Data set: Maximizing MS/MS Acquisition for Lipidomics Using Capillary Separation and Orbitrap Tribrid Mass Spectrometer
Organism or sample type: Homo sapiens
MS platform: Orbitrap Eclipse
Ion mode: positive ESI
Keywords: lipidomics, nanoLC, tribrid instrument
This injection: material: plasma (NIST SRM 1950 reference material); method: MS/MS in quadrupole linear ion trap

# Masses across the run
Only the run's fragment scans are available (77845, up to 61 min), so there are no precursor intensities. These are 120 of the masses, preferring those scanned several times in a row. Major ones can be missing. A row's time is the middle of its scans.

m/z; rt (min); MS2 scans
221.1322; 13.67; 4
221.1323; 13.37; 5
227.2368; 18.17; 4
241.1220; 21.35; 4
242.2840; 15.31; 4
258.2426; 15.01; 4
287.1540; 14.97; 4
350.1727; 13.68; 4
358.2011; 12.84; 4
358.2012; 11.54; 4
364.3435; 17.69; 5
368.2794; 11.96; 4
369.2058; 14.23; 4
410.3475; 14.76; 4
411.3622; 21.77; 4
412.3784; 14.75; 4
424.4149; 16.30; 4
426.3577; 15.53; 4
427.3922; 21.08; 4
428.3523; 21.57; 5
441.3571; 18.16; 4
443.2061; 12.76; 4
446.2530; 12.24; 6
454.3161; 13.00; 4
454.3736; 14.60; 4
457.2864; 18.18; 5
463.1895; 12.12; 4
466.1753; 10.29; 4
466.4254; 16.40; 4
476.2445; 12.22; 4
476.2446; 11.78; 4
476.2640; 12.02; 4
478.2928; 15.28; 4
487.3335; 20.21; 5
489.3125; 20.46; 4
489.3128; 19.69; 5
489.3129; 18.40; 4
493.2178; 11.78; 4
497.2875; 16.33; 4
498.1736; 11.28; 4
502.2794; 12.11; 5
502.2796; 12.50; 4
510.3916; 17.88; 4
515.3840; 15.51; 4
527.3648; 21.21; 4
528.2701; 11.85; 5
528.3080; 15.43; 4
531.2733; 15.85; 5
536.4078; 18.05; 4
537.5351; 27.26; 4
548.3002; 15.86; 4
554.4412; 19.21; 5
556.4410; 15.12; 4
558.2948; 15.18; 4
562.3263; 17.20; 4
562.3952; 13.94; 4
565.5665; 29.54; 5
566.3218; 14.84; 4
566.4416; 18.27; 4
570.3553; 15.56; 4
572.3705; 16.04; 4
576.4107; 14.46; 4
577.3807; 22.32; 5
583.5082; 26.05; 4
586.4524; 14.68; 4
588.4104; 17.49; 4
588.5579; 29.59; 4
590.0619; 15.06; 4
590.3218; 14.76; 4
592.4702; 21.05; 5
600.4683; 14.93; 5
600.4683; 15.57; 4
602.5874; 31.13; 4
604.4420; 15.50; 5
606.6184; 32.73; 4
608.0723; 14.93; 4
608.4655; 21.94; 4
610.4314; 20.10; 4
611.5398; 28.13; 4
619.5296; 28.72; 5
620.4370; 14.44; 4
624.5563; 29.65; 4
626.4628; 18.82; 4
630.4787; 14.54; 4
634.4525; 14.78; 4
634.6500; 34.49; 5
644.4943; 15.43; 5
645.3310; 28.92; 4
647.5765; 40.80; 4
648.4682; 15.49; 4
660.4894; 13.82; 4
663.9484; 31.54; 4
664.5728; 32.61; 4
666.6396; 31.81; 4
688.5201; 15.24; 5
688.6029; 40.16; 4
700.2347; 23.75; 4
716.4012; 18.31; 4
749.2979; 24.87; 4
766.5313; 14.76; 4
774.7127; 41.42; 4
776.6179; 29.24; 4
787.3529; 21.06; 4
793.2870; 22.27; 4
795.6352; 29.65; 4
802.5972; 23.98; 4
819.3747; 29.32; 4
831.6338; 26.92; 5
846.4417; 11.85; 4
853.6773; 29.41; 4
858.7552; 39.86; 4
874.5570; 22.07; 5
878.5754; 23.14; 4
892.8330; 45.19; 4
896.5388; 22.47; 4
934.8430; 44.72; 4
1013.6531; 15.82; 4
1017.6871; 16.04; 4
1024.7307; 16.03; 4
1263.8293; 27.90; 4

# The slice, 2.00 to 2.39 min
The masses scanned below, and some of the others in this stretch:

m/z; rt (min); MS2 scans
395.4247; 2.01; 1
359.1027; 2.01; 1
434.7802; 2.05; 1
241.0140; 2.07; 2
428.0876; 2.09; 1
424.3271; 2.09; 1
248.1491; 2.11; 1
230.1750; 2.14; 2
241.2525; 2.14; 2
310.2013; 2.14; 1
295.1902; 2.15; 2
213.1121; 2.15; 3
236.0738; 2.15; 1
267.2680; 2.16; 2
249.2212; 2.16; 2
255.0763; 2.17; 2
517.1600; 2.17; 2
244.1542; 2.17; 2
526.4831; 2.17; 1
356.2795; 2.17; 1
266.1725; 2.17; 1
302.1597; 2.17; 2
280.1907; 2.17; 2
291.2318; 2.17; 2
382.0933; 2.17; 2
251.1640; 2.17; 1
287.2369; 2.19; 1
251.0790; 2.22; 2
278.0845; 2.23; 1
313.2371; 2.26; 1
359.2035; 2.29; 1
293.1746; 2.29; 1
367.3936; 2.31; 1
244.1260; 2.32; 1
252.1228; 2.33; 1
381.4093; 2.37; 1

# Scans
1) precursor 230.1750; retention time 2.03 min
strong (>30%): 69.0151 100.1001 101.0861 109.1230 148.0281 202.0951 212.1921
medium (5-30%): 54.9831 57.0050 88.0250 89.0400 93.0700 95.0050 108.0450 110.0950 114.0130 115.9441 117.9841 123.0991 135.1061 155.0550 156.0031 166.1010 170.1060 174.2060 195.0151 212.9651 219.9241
Tentative composition C12H24NO3+.

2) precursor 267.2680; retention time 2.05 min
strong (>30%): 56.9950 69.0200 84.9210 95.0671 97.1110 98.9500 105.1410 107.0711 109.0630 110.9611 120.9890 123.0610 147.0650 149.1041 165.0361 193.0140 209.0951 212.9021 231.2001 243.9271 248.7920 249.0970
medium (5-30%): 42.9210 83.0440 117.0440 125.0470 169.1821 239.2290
No confident formula. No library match.

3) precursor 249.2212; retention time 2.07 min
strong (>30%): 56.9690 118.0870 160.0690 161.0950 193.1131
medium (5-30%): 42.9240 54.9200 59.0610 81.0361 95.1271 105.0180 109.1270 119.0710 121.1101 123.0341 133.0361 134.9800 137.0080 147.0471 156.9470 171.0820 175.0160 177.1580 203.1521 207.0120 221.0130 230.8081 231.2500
No confident formula. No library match.

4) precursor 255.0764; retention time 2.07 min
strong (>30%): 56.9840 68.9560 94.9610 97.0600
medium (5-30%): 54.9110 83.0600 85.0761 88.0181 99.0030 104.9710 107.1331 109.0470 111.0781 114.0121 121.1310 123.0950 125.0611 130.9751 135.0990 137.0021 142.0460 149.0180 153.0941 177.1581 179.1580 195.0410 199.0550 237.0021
No confident formula. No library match.

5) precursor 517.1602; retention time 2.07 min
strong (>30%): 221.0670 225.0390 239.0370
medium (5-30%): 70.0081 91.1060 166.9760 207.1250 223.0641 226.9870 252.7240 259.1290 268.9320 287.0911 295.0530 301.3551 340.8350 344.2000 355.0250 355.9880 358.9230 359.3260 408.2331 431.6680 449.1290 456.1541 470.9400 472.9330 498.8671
Formula candidates: C20H29N4O10S+ 0.09. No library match.

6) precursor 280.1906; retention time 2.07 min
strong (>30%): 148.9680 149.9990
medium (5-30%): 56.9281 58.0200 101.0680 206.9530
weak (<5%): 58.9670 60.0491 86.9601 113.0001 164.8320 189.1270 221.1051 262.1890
Tentative composition C16H26NO3+. Much of the strong signal is not assigned to this ion.

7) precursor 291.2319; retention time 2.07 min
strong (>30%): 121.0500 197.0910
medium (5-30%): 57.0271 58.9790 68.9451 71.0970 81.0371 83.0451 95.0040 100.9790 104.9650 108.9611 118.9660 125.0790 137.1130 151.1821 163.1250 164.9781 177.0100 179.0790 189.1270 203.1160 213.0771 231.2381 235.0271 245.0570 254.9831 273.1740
Tentative composition C19H31O2+. A better scan would help confirm this. Much of the strong signal is not assigned to this ion.

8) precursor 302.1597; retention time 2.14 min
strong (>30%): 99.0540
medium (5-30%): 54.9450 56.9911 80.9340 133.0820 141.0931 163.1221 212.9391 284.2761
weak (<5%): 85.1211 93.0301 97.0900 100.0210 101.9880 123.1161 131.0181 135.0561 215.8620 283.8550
Ion formula C14H24NO6+; adduct and structure open. A better scan would help confirm this.

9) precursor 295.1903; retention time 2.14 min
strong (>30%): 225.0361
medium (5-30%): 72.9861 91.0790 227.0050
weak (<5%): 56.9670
Reads as siloxane background ion. A better scan would help confirm this. (p = 0.93)

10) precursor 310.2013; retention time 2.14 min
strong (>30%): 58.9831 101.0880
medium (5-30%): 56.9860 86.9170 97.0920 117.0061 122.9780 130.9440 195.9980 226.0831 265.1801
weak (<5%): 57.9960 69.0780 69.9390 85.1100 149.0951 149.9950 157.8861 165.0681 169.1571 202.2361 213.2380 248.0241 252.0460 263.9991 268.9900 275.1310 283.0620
Tentative composition C17H28NO4+. Much of the strong signal is not assigned to this ion.

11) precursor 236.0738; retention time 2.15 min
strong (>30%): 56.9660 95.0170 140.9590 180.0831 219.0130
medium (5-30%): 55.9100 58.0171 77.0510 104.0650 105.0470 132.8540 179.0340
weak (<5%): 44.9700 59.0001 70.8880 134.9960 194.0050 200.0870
Ion formula C12H14NO2S+; adduct and structure open. A better scan would help confirm this. Much of the strong signal is not assigned to this ion.

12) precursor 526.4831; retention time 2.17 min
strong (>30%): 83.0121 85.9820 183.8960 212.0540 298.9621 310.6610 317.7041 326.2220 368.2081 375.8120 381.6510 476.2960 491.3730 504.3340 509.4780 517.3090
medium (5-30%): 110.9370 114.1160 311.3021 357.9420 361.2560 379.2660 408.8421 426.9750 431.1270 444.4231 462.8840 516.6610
Tentative composition C32H64NO4+. Much of the strong signal is not assigned to this ion.

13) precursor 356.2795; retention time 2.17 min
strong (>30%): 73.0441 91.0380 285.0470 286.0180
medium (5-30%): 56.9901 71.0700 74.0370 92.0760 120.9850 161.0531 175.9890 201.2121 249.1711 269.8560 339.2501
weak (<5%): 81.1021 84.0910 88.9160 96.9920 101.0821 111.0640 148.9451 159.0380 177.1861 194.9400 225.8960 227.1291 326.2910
Tentative composition C20H38NO4+. Much of the strong signal is not assigned to this ion.

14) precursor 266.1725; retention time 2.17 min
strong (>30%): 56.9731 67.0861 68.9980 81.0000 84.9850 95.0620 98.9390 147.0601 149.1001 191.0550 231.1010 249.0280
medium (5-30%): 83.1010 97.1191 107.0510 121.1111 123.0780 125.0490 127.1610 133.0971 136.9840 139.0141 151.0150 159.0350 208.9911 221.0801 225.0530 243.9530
No confident formula. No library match.

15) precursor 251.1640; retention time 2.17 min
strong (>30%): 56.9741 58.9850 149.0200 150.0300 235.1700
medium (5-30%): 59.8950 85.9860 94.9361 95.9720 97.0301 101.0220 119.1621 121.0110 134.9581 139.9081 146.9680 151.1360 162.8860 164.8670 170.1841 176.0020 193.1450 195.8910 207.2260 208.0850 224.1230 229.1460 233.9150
Tentative composition C15H23O3+. Much of the strong signal is not assigned to this ion.

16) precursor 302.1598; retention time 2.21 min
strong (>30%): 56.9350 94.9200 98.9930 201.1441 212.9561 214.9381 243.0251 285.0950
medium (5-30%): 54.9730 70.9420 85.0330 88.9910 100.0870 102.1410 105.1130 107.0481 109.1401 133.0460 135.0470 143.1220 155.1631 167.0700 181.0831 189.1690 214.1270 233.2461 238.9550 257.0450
Ion formula C14H24NO6+; adduct and structure open. A better scan would help confirm this. Much of the strong signal is not assigned to this ion.

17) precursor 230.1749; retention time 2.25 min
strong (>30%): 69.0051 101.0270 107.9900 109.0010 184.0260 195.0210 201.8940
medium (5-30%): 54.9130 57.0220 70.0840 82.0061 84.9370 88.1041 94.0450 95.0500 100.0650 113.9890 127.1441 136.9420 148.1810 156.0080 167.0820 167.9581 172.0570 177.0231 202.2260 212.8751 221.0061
Tentative composition C12H24NO3+.

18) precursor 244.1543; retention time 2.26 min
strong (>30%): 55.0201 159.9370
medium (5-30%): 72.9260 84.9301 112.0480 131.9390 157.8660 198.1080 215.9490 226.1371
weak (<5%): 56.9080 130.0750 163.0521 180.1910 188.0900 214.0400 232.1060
Tentative composition C12H22NO4+. Much of the strong signal is not assigned to this ion.

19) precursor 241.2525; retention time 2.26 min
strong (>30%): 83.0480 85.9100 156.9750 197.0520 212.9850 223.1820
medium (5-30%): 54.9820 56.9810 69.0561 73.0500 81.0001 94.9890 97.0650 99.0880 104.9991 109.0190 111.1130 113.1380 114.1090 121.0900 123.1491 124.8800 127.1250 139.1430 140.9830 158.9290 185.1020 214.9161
Tentative composition C16H33O+. Much of the strong signal is not assigned to this ion.

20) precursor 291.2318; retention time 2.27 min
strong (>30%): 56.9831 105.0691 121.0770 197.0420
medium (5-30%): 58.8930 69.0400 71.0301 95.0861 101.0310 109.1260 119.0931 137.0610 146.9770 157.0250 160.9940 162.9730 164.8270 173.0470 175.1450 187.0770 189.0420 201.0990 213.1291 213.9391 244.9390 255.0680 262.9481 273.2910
Tentative composition C19H31O2+. Much of the strong signal is not assigned to this ion.

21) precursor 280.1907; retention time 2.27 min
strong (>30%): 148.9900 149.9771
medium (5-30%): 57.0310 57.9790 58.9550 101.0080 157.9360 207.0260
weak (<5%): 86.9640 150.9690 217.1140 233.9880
Tentative composition C16H26NO3+. Much of the strong signal is not assigned to this ion.

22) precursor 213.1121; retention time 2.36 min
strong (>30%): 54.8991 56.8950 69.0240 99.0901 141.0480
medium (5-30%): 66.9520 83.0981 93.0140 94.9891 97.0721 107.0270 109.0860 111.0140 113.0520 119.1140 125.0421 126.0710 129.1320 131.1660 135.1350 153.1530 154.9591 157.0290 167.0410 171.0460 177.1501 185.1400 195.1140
Tentative composition C11H17O4+. A better scan would help confirm this. Much of the strong signal is not assigned to this ion.

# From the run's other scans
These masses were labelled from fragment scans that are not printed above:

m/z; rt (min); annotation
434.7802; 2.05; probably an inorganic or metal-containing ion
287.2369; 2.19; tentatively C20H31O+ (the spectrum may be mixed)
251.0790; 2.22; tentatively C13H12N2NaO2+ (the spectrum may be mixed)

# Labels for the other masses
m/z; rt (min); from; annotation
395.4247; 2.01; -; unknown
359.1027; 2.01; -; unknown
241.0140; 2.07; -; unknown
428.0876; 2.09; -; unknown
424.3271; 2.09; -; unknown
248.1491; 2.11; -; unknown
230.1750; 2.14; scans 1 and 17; tentatively C12H24NO3+
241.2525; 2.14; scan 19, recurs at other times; tentatively C16H33O+ (the spectrum may be mixed) (perhaps background, or a peak's tail)
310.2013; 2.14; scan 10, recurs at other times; tentatively C17H28NO4+ (the spectrum may be mixed) (perhaps background, or a peak's tail)
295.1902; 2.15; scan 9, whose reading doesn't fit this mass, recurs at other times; unknown (perhaps background, or a peak's tail)
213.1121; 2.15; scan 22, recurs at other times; tentatively C11H17O4+ (the spectrum may be mixed) (perhaps background, or a peak's tail)
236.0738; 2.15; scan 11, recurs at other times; probably C12H14NO2S+ (the spectrum may be mixed) (perhaps background, or a peak's tail)
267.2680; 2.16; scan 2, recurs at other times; unknown (perhaps background, or a peak's tail)
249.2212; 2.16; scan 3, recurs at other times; unknown (perhaps background, or a peak's tail)
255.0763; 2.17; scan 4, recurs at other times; unknown (perhaps background, or a peak's tail)
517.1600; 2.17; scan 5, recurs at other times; unknown (perhaps background, or a peak's tail)
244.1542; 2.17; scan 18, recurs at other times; tentatively C12H22NO4+ (the spectrum may be mixed) (perhaps background, or a peak's tail)
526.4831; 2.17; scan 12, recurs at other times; tentatively C32H64NO4+ (the spectrum may be mixed) (perhaps background, or a peak's tail)
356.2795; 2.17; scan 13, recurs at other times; tentatively C20H38NO4+ (the spectrum may be mixed) (perhaps background, or a peak's tail)
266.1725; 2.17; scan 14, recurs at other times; unknown (perhaps background, or a peak's tail)
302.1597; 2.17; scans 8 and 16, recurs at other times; probably C14H24NO6+ (perhaps background, or a peak's tail)
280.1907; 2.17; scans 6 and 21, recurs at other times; tentatively C16H26NO3+ (the spectrum may be mixed) (perhaps background, or a peak's tail)
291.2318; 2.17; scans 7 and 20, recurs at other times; tentatively C19H31O2+ (the spectrum may be mixed) (perhaps background, or a peak's tail)
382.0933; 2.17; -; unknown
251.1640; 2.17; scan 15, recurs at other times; tentatively C15H23O3+ (the spectrum may be mixed) (perhaps background, or a peak's tail)
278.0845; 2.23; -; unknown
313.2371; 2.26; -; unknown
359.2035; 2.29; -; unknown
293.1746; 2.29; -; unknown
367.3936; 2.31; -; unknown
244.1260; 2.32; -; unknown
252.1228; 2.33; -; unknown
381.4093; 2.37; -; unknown